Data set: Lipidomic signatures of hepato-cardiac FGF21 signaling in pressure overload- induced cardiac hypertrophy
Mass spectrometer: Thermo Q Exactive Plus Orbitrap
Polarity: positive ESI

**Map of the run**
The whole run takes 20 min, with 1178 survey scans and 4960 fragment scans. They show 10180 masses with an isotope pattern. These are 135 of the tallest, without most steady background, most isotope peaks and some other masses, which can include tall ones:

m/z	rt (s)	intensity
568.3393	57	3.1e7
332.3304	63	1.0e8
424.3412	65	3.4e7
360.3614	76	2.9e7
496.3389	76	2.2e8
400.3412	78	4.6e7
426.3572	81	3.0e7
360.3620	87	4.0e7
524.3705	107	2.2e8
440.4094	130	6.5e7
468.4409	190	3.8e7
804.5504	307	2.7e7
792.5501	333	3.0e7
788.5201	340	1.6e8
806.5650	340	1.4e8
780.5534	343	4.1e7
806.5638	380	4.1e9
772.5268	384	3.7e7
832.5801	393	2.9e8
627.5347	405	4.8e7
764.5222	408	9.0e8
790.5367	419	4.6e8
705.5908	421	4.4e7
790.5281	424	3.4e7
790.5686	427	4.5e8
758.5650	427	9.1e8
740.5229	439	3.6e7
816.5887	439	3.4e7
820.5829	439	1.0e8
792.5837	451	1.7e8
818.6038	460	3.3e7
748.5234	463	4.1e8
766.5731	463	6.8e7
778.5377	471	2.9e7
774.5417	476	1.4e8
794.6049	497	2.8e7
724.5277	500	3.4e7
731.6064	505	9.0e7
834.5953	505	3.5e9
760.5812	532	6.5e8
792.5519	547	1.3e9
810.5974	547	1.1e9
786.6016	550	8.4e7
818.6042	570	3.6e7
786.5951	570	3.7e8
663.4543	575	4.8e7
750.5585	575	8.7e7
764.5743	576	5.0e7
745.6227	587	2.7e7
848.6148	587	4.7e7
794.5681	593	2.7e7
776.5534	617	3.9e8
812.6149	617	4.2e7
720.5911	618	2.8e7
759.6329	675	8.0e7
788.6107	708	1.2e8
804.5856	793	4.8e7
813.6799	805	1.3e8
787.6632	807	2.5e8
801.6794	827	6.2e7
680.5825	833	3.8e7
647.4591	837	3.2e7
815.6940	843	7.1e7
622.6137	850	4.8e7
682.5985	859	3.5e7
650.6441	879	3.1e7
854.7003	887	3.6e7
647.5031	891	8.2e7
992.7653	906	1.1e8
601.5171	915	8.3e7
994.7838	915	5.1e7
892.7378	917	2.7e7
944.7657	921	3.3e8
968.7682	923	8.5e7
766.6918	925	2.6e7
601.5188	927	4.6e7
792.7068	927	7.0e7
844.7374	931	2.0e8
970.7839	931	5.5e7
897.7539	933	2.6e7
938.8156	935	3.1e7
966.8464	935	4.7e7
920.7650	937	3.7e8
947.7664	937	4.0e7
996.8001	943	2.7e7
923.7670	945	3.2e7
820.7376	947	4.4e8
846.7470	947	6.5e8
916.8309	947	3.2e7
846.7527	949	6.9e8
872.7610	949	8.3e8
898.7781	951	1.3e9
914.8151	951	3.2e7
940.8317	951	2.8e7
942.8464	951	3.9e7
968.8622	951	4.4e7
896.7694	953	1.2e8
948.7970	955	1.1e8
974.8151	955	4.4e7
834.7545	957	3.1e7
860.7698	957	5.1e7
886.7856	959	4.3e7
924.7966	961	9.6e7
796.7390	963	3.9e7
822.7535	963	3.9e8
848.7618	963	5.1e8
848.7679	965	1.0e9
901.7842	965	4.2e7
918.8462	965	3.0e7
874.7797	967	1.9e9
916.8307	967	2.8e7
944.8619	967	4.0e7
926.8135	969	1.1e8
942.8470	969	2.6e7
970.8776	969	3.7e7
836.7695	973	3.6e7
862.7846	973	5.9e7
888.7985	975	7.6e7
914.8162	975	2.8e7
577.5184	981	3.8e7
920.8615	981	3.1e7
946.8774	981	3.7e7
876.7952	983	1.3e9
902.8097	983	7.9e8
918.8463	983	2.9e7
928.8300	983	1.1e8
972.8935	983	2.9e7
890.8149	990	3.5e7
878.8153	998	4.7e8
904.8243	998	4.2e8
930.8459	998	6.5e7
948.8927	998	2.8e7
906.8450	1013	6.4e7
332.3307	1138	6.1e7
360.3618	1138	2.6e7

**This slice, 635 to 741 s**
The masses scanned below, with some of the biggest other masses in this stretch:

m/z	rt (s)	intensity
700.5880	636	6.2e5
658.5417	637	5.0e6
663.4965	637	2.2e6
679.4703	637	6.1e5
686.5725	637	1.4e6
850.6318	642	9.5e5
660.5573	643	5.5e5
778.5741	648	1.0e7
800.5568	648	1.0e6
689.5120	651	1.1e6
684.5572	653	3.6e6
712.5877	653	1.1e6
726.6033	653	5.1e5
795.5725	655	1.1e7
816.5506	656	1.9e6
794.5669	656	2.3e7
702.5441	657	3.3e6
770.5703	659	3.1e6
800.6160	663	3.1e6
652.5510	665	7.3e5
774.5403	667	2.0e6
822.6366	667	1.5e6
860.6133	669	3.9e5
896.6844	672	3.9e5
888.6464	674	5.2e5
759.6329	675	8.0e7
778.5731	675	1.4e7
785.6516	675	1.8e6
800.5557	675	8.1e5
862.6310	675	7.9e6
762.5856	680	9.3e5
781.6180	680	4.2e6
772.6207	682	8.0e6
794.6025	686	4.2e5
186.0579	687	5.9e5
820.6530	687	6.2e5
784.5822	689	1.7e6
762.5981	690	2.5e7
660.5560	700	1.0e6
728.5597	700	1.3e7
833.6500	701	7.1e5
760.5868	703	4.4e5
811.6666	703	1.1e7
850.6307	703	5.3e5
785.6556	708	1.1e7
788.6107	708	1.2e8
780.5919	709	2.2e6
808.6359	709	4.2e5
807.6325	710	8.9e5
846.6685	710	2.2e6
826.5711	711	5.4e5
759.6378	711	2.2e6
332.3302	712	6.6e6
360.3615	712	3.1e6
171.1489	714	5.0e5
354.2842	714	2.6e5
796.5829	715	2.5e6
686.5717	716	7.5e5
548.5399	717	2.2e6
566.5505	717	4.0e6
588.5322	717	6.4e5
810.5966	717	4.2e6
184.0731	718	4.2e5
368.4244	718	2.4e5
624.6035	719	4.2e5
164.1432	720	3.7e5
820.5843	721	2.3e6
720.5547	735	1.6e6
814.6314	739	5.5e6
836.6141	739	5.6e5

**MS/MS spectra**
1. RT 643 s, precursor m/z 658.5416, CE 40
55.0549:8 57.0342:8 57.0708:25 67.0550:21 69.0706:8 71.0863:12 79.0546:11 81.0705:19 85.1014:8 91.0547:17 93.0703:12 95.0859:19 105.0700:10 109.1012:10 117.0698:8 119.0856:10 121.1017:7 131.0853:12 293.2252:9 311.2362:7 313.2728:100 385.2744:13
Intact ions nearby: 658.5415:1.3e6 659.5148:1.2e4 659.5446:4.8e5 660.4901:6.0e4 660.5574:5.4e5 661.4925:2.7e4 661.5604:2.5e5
C41H72NO5+; most likely C41H68O5 as [M+NH4]+. No structure assigned. Confidence 0.99. Class: Glycerolipids.
Assigned peaks: 385.2744: C25H37O3+; 313.2728: C19H37O3+; 311.2362: C22H31O+; 131.0853: C10H11+; 121.1017: C9H13+; 119.0856: C9H11+; 117.0698: C9H9+; 109.1012: C8H13+; 105.0700: C8H9+; 95.0859: C7H11+; 93.0703: C7H9+; 91.0547: C7H7+; 85.1014: C6H13+; 81.0705: C6H9+; 79.0546: C6H7+; 71.0863: C5H11+; 69.0706: C5H9+; 67.0550: C5H7+; 57.0708: C4H9+; 57.0342: C3H5O+; 55.0549: C4H7+

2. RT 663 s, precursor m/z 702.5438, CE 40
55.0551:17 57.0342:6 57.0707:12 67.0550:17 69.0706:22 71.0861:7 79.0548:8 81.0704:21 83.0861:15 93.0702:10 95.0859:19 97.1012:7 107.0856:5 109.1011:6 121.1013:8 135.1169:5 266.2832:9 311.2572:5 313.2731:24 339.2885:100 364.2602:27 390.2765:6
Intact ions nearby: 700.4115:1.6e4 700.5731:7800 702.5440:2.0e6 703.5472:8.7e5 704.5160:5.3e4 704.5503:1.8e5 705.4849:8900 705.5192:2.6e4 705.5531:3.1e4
Composition C39H77NO7P+; not identified further. Confidence 0.99.
Assigned peaks: 390.2765: C20H41NO4P+; 364.2602: C18H39NO4P+; 339.2885: C21H39O3+; 313.2731: C19H37O3+; 311.2572: C19H35O3+; 135.1169: C10H15+; 121.1013: C9H13+; 109.1011: C8H13+; 107.0856: C8H11+; 97.1012: C7H13+; 95.0859: C7H11+; 93.0702: C7H9+; 83.0861: C6H11+; 81.0704: C6H9+; 79.0548: C6H7+; 71.0861: C5H11+; 69.0706: C5H9+; 67.0550: C5H7+; 57.0707: C4H9+; 57.0342: C3H5O+; 55.0551: C4H7+

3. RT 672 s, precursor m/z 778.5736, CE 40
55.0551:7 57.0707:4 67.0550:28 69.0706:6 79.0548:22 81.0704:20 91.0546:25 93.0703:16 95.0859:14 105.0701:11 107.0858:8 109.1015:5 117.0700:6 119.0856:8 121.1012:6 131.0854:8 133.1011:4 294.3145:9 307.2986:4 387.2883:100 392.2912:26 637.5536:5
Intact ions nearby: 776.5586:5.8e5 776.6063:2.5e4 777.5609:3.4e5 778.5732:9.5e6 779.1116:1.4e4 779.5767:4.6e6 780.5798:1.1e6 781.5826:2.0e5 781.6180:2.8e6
Composition C45H81NO7P+; not identified further. Confidence 1.00. Class: Glycerophospholipids.
Assigned peaks: 392.2912: C24H40O4+•; 387.2883: C25H39O3+; 131.0854: C10H11+; 121.1012: C9H13+; 119.0856: C9H11+; 117.0700: C9H9+; 109.1015: C8H13+; 107.0858: C8H11+; 105.0701: C8H9+; 95.0859: C7H11+; 93.0703: C7H9+; 91.0546: C7H7+; 81.0704: C6H9+; 79.0548: C6H7+; 69.0706: C5H9+; 67.0550: C5H7+; 57.0707: C4H9+; 55.0551: C4H7+

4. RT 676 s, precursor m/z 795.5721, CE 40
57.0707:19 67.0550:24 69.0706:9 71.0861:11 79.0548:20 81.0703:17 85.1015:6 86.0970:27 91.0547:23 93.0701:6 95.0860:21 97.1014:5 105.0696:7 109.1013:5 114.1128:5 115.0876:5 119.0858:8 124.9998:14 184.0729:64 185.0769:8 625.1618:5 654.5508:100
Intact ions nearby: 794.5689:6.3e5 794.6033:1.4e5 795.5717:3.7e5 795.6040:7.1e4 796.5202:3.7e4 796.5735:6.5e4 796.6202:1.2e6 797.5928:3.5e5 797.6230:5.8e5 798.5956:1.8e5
Composition C45H81NO8P+; not identified further. Confidence 0.93. Class: Glycerophospholipids. What was isolated is the M+1 isotope of that ion.

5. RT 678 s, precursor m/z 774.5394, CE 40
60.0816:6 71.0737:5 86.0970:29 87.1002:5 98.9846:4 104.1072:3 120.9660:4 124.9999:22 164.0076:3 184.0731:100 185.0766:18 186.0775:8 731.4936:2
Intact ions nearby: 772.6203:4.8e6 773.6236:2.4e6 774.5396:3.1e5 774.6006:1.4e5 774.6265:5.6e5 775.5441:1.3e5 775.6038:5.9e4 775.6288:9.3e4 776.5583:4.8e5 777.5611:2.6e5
Composition C43H78NNaO7P+; not identified further. Confidence 0.95. Class: Glycerophospholipids. Another ion of the same compound would help confirm this.
Assigned peaks: 86.0970: C5H12N+; 60.0816: C3H10N+

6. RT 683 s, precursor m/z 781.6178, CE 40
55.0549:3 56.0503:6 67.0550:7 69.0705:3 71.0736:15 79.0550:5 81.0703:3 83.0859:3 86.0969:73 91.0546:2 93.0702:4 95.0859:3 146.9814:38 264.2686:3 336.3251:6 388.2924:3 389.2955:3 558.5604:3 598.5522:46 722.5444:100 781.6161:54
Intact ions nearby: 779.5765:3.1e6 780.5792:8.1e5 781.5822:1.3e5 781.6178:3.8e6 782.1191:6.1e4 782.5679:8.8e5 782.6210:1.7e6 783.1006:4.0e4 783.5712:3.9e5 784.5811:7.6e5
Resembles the [M+Na]+ spectrum of SM 36:2;O2 (m/z 751.5724); the precursor differs by +C2H6. Likely C43H87N2O6P, observed as [M+Na]+. Treat the relationship as a lead only.
Assigned peaks: 781.6161: precursor; 722.5444: C40H78NNaO6P+ loss of C3H9N; 95.0859: C7H11+; 93.0702: C7H9+; 86.0969: C5H12N+; 81.0703: C6H9+

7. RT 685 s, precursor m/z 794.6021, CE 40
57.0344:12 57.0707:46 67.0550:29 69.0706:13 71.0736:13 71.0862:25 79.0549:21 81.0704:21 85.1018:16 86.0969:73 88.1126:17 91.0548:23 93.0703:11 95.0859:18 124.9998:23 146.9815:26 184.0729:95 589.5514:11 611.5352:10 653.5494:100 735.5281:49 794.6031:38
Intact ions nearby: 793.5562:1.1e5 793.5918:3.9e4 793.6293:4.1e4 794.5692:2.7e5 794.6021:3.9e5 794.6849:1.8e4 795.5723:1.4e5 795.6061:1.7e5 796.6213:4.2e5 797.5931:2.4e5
Composition C44H86NNaO7P+; not identified further. Confidence 0.98. Class: Glycerophospholipids. Another ion of the same compound would help confirm this.
Assigned peaks: 794.6031: precursor; 735.5281: C41H77NaO7P+ loss of C3H9N; 146.9815: C2H5NaO4P+; 95.0859: C7H11+; 93.0703: C7H9+; 91.0548: C7H7+; 88.1126: C5H14N+; 86.0969: C5H12N+; 85.1018: C6H13+; 81.0704: C6H9+; 79.0549: C6H7+; 71.0862: C5H11+; 69.0706: C5H9+; 67.0550: C5H7+; 57.0707: C4H9+; 57.0344: C3H5O+

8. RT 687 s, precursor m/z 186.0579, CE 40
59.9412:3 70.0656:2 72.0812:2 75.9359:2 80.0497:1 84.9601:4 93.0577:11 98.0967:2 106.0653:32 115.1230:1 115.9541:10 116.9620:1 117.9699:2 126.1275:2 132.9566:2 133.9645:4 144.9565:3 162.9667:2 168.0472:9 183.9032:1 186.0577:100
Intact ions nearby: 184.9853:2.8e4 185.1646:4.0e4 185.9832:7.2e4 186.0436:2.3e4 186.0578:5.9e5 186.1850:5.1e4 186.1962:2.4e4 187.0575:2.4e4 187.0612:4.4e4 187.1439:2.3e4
Ion formula probably C8H12NO2S+. The call may need more than this one scan. Confidence 0.62.
Assigned peaks: 186.0577: precursor; 106.0653: C7H8N+ loss of CH4O2S; 98.0967: C6H12N+ loss of C2O2S; 93.0577: C6H7N+•; 72.0812: C4H10N+ loss of C4H2O2S; 70.0656: C4H8N+ loss of C4H4O2S

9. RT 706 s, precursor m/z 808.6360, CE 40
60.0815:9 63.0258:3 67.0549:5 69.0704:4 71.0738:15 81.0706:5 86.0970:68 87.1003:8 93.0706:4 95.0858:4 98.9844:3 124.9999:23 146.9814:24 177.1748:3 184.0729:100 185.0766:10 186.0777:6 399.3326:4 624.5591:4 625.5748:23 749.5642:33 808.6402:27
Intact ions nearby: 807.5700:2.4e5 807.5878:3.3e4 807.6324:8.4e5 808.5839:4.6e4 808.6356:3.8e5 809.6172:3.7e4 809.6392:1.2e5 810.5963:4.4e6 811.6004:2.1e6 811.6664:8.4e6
Ion formula probably C45H89N2NaO6P+. What was isolated is the M+1 isotope of that ion. Confidence 0.76.

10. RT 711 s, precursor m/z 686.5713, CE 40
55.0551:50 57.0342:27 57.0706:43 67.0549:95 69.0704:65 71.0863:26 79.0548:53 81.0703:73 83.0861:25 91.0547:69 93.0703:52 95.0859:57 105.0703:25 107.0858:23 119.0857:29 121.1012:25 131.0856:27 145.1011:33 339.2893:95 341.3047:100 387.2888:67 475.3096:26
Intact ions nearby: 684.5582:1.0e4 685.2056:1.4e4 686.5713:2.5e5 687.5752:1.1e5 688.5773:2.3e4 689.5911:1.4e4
Ion formula probably C43H76NO5+.
Assigned peaks: 387.2888: C25H39O3+; 341.3047: C21H41O3+; 339.2893: C21H39O3+; 145.1011: C11H13+; 131.0856: C10H11+; 121.1012: C9H13+; 119.0857: C9H11+; 107.0858: C8H11+; 105.0703: C8H9+; 95.0859: C7H11+; 93.0703: C7H9+; 91.0547: C7H7+; 83.0861: C6H11+; 81.0703: C6H9+; 79.0548: C6H7+; 71.0863: C5H11+; 69.0704: C5H9+; 67.0549: C5H7+; 57.0706: C4H9+; 57.0342: C3H5O+; 55.0551: C4H7+

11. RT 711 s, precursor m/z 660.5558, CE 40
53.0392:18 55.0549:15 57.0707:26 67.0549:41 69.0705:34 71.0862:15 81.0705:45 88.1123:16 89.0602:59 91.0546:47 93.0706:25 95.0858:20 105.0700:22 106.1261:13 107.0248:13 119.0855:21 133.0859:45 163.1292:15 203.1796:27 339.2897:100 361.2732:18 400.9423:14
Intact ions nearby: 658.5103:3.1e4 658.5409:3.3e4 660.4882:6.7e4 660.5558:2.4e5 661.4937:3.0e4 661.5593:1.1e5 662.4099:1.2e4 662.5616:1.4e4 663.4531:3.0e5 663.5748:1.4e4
Ion formula probably C41H74NO5+.
Assigned peaks: 361.2732: C23H37O3+; 339.2897: C21H39O3+; 203.1796: C15H23+; 119.0855: C9H11+; 105.0700: C8H9+; 95.0858: C7H11+; 93.0706: C7H9+; 91.0546: C7H7+; 81.0705: C6H9+; 71.0862: C5H11+; 69.0705: C5H9+; 67.0549: C5H7+; 57.0707: C4H9+; 55.0549: C4H7+; 53.0392: C4H5+

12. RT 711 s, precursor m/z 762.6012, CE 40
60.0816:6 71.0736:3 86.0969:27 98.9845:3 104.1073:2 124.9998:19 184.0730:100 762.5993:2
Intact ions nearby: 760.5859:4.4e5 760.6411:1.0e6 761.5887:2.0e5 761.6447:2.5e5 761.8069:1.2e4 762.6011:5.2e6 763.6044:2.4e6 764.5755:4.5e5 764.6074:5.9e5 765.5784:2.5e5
Fragments are those of a phosphatidylcholine. Mass fits PC 34:0, C42H84NO8P, as [M+H]+. Only the total of carbons and double bonds is known.
Assigned peaks: 762.5993: precursor; 184.0730: C5H15NO4P+; 124.9998: C2H6O4P+; 86.0969: C5H12N+; 60.0816: C3H10N+

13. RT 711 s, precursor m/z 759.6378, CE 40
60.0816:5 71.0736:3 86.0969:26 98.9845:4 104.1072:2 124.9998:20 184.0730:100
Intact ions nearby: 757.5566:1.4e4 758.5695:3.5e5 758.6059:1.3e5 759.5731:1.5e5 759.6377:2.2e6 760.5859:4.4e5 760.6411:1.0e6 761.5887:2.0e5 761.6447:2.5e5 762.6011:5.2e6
Fragments are those of a sphingomyelin. Mass fits SM 38:1;O2, C43H87N2O6P, as [M+H]+.
Assigned peaks: 184.0730: C5H15NO4P+; 124.9998: C2H6O4P+; 86.0969: C5H12N+; 60.0816: C3H10N+

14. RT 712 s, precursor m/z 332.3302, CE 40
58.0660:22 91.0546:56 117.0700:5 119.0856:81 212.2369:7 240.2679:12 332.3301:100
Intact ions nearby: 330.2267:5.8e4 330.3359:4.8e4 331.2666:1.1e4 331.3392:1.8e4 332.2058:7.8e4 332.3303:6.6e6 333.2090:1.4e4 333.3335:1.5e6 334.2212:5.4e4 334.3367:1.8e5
Ion formula probably C23H42N+. Confidence 0.79.
Assigned peaks: 332.3301: precursor; 240.2679: C16H34N+ loss of C7H8; 212.2369: C14H30N+ loss of C9H12; 119.0856: C9H11+; 117.0700: C9H9+; 91.0546: C7H7+; 58.0660: C3H8N+

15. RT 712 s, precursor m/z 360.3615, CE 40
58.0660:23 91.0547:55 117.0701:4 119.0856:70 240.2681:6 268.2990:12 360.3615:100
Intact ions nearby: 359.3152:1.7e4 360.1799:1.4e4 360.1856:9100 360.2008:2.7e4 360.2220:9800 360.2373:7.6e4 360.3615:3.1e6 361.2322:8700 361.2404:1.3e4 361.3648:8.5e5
C25H46N+; most likely C25H46N as [M]+. No structure assigned. Confidence 0.97. Class: Benzene and substituted derivatives.
Possible structures for C25H46N [M]+ (probability): (4-ethylphenyl)methyl-dimethyl-tetradecylazanium, CCCCCCCCCCCCCC[N+](C)(C)Cc1ccc(CC)cc1 (0.49); Cetalkonium, CCCCCCCCCCCCCCCC[N+](C)(C)Cc1ccccc1 (0.13); other (0.38)
Assigned peaks: 360.3615: precursor; 240.2681: C16H34N+ loss of C9H12; 119.0856: C9H11+; 117.0701: C9H9+; 91.0547: C7H7+; 58.0660: C3H8N+

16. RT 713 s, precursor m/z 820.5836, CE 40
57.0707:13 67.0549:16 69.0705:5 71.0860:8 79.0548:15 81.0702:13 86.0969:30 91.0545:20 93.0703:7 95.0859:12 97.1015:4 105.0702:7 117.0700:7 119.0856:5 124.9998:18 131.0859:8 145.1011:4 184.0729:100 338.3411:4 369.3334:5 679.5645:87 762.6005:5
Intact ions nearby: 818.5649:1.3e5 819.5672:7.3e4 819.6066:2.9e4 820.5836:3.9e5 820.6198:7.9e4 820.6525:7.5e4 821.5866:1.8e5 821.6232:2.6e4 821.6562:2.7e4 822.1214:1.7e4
Composition C47H83NO8P+; not identified further. Confidence 0.96. Class: Glycerophospholipids.
Assigned peaks: 184.0729: C5H15NO4P+; 145.1011: C11H13+; 131.0859: C10H11+; 124.9998: C2H6O4P+; 119.0856: C9H11+; 117.0700: C9H9+; 105.0702: C8H9+; 95.0859: C7H11+; 93.0703: C7H9+; 91.0545: C7H7+; 86.0969: C5H12N+; 81.0702: C6H9+; 79.0548: C6H7+; 71.0860: C5H11+; 69.0705: C5H9+; 67.0549: C5H7+; 57.0707: C4H9+

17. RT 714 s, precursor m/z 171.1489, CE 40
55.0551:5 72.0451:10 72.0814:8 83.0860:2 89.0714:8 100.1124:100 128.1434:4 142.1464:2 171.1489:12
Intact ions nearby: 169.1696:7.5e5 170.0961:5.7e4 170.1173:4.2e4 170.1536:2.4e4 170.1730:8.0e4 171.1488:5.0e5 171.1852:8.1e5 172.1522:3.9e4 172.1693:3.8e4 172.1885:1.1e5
C9H19N2O+; most likely C9H18N2O as [M+H]+. No structure assigned. Confidence 0.93.
Possible structures for C9H18N2O [M+H]+ (probability): 3-amino-N-cyclohexylpropanamide, NCCC(=O)NC1CCCCC1 (0.04); 1-Cyclohexyl-3-ethylurea, CCNC(=O)NC1CCCCC1 (0.04); 2-amino-N-cyclohexylpropanamide, CC(N)C(=O)NC1CCCCC1 (0.03); other (0.89)
Assigned peaks: 171.1489: precursor; 128.1434: C8H18N+ loss of HNCO; 100.1124: C6H14N+ loss of C3H5NO; 89.0714: C3H9N2O+ loss of C6H10; 72.0814: C4H10N+ loss of C5H9NO; 72.0451: C3H6NO+ loss of C6H13N; 55.0551: C4H7+ loss of C5H12N2O

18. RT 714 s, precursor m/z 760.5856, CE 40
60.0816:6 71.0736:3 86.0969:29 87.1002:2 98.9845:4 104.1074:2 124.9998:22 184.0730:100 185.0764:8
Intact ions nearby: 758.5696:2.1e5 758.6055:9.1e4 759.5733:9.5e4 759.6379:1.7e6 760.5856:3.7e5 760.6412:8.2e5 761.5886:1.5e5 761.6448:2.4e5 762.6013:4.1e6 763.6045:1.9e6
Composition C42H83NO8P+; not identified further. Confidence 0.99. Class: Glycerophospholipids.
Assigned peaks: 184.0730: C5H15NO4P+; 124.9998: C2H6O4P+; 98.9845: H4O4P+; 86.0969: C5H12N+; 60.0816: C3H10N+

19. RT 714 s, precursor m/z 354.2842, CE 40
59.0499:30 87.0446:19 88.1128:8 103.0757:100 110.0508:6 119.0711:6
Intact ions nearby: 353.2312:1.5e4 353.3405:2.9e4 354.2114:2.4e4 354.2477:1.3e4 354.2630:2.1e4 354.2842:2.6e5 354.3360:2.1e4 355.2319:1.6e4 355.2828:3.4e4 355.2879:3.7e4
C17H40NO6+; most likely C17H36O6 as [M+NH4]+. No structure assigned. Confidence 0.93.
Possible structures for C17H36O6 [M+NH4]+ (probability): CCCCOCCOCCOCOCCOCCOCCCC (0.24); other (0.76)
Assigned peaks: 119.0711: C5H11O3+; 103.0757: C5H11O2+; 87.0446: C4H7O2+; 59.0499: C3H7O+

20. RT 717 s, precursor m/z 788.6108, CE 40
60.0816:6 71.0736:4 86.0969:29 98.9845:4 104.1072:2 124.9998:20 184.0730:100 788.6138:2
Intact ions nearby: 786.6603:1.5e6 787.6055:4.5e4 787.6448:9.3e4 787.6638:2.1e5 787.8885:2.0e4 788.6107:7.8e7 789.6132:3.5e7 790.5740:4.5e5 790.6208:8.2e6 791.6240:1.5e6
Lipid PC 36:1 (C44H86NO8P, [M+H]+); chains and positions are not fixed. Confidence 0.97.
Assigned peaks: 788.6138: precursor; 184.0730: C5H15NO4P+; 124.9998: C2H6O4P+; 86.0969: C5H12N+; 60.0816: C3H10N+

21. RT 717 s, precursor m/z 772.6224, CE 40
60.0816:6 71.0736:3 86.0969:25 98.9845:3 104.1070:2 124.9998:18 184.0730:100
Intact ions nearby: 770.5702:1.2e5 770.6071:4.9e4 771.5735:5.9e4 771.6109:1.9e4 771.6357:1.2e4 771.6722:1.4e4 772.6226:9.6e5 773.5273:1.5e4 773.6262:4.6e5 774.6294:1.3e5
ether phosphatidylcholine; PC O-36:2; C44H86NO7P; [M+H]+.
Assigned peaks: 184.0730: C5H15NO4P+; 124.9998: C2H6O4P+; 86.0969: C5H12N+; 60.0816: C3H10N+

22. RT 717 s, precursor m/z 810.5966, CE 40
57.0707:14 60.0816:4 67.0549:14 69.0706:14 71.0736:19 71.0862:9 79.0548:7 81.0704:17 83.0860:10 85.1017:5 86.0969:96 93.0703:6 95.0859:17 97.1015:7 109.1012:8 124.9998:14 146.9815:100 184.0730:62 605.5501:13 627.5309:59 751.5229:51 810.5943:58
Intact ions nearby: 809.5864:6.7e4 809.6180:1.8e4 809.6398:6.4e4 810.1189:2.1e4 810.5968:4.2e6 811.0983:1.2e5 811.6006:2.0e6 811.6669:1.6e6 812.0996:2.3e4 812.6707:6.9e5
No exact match. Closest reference: PC 34:1 ([M+Na]+ 782.5670), shifted by +28.0313 (+C2H4). That gives C44H86NO8P ([M+Na]+). The formula is firmer than the structure.
Assigned peaks: 810.5943: precursor; 751.5229: C41H77NaO8P+ loss of C3H9N; 146.9815: C2H5NaO4P+; 109.1012: C8H13+; 97.1015: C7H13+; 95.0859: C7H11+; 86.0969: C5H12N+; 83.0860: C6H11+; 81.0704: C6H9+; 71.0862: C5H11+

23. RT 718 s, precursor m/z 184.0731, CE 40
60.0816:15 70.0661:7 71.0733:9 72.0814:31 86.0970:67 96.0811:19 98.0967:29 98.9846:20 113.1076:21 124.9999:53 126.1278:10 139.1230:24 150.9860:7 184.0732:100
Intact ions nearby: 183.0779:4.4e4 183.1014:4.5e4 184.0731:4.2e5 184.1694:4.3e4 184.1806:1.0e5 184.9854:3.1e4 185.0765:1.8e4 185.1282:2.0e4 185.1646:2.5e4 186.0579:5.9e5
Composition C5H15NO4P+; not identified further. Confidence 1.00. Class: Organonitrogen compounds. Possibly formed in the source.
Assigned peaks: 184.0732: precursor; 124.9999: C2H6O4P+ loss of C3H9N; 98.9846: H4O4P+ loss of C5H11N; 86.0970: C5H12N+ loss of H3PO4; 72.0814: C4H10N+ loss of CH5O4P; 70.0661: C4H8N+; 60.0816: C3H10N+ loss of C2H5O4P

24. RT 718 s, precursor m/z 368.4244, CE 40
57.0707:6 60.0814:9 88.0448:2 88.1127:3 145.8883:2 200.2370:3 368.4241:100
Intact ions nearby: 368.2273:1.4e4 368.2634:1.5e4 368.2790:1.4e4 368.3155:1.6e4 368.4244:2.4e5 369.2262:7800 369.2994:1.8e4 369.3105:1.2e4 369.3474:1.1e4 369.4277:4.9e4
Composition C25H54N+; not identified further. Confidence 0.99.
Assigned peaks: 368.4241: precursor; 200.2370: C13H30N+ loss of C12H24; 88.1127: C5H14N+; 60.0814: C3H10N+; 57.0707: C4H9+

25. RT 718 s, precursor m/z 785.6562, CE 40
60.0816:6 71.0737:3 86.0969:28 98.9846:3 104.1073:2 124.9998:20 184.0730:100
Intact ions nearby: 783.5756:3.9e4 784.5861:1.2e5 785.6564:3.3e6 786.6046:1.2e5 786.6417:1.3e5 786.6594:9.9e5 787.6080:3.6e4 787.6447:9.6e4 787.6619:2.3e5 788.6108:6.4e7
SM 40:2;O2, C45H89N2O6P, [M+H]+; sphingomyelin by its class-specific fragments.
Assigned peaks: 184.0730: C5H15NO4P+; 124.9998: C2H6O4P+; 86.0969: C5H12N+; 60.0816: C3H10N+

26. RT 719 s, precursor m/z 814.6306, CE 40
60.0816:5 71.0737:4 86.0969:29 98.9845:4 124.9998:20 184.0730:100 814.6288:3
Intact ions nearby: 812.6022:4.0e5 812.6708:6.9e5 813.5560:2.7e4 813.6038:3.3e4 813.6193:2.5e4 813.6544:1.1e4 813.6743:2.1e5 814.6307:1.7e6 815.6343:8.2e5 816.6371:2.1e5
phosphatidylcholine; PC 38:2; C46H88NO8P; [M+H]+.
Assigned peaks: 814.6288: precursor; 184.0730: C5H15NO4P+; 124.9998: C2H6O4P+; 86.0969: C5H12N+; 60.0816: C3H10N+

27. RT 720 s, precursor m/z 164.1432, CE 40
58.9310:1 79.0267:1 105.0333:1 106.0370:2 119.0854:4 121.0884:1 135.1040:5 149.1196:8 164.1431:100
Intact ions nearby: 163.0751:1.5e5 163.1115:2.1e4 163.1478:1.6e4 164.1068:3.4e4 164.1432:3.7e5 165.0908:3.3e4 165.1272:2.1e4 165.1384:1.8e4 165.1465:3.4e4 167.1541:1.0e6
C11H18N+; most likely C11H17N as [M+H]+. No structure assigned. Confidence 0.93.
Assigned peaks: 164.1431: precursor; 149.1196: C10H15N+•; 135.1040: C9H13N+•; 119.0854: C9H11+ loss of C2H7N

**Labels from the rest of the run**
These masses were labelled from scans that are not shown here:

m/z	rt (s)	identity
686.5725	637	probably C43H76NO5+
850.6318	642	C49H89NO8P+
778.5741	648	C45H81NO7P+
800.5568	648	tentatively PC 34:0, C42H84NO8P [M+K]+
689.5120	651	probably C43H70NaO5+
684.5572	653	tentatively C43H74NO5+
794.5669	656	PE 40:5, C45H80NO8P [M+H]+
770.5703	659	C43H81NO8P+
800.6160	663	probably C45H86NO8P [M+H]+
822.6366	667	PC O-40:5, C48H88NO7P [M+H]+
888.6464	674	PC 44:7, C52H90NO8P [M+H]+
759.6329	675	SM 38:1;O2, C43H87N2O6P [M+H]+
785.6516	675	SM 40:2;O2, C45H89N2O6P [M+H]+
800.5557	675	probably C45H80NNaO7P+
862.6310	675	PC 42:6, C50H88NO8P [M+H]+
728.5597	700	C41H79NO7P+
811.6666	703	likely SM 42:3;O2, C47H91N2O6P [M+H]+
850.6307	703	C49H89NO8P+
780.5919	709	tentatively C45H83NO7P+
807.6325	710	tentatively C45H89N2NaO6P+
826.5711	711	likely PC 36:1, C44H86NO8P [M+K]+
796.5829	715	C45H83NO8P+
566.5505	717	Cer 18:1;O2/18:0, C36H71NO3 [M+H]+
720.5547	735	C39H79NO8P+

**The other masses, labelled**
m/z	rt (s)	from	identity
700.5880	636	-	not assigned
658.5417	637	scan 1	probably C41H68O5 [M+NH4]+
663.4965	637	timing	probably [M+Na]+ of the molecule that gives 658.5417 (C41H68O5)
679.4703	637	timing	probably [M+K]+ of the molecule that gives 658.5417 (C41H68O5)
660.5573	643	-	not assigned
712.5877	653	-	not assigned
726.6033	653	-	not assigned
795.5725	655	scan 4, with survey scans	probably an isotope peak of 794.5669
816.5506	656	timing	probably [M+Na]+ of the molecule that gives 794.5669 (PE 40:5)
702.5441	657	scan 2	C39H77NO7P+
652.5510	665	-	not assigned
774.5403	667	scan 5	probably C43H78NNaO7P+
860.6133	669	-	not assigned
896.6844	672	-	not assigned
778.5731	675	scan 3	C45H81NO7P+
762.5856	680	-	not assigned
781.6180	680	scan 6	probably C43H87N2O6P [M+Na]+
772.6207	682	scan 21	PC O-36:2, C44H86NO7P [M+H]+
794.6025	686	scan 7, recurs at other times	probably C44H86NNaO7P+ (perhaps background, or a peak's tail)
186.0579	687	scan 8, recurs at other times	tentatively C8H12NO2S+ (perhaps background, or a peak's tail)
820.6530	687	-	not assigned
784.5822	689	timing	probably [M+Na]+ of the molecule that gives 762.5981 (PC 34:0)
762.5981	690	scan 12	PC 34:0, C42H84NO8P [M+H]+
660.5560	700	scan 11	tentatively C41H74NO5+
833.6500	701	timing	probably [M+Na]+ of the molecule that gives 811.6666 (likely SM 42:3;O2)
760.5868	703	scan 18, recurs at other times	C42H83NO8P+ (perhaps background, or a peak's tail)
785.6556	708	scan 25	SM 40:2;O2, C45H89N2O6P [M+H]+
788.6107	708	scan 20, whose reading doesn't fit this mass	not assigned
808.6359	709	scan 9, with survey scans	probably an isotope peak of 807.6325
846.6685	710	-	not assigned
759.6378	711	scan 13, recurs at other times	SM 38:1;O2, C43H87N2O6P [M+H]+ (perhaps background, or a peak's tail)
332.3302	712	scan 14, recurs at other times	tentatively C23H42N+ (perhaps background, or a peak's tail)
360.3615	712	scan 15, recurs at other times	probably C25H46N [M]+ (perhaps background, or a peak's tail)
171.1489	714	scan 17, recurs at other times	probably C9H18N2O [M+H]+ (perhaps background, or a peak's tail)
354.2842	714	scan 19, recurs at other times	probably C17H36O6 [M+NH4]+ (perhaps background, or a peak's tail)
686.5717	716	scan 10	tentatively C43H76NO5+
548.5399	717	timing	probably [M+H-H2O]+ of the molecule that gives 566.5505 (Cer 18:1;O2/18:0)
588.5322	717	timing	probably [M+Na]+ of the molecule that gives 566.5505 (Cer 18:1;O2/18:0)
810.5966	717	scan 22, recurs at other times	probably C44H86NO8P [M+Na]+ (perhaps background, or a peak's tail)
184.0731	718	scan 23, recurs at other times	C5H15NO4P+ (perhaps background, or a peak's tail)
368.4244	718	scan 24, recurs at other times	C25H54N+ (perhaps background, or a peak's tail)
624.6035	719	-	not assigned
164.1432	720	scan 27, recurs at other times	probably C11H17N [M+H]+ (perhaps background, or a peak's tail)
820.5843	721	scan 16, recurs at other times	C47H83NO8P+ (perhaps background, or a peak's tail)
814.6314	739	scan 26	PC 38:2, C46H88NO8P [M+H]+
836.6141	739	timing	probably [M+Na]+ of the molecule that gives 814.6314 (PC 38:2)

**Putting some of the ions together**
- At 637 s, 3 masses probably come from one molecule, C41H68O5: 658.5417 [M+NH4]+, 663.4965 [M+Na]+ and 679.4703 [M+K]+.
- At 656 s, 2 masses probably come from one molecule, PE 40:5 (C45H80NO8P): 794.5669 [M+H]+ and 816.5506 [M+Na]+.
- At 690 s, 2 masses probably come from one molecule, PC 34:0 (C42H84NO8P): 762.5981 [M+H]+ and 784.5822 [M+Na]+.
- At 703 s, 2 masses probably come from one molecule, likely SM 42:3;O2 (C47H91N2O6P): 811.6666 [M+H]+ and 833.6500 [M+Na]+.
- At 717 s, 3 masses probably come from one molecule, Cer 18:1;O2/18:0 (C36H71NO3): 566.5505 [M+H]+, 588.5322 [M+Na]+ and 548.5399 [M+H-H2O]+.
- At 739 s, 2 masses probably come from one molecule, PC 38:2 (C46H88NO8P): 814.6314 [M+H]+ and 836.6141 [M+Na]+.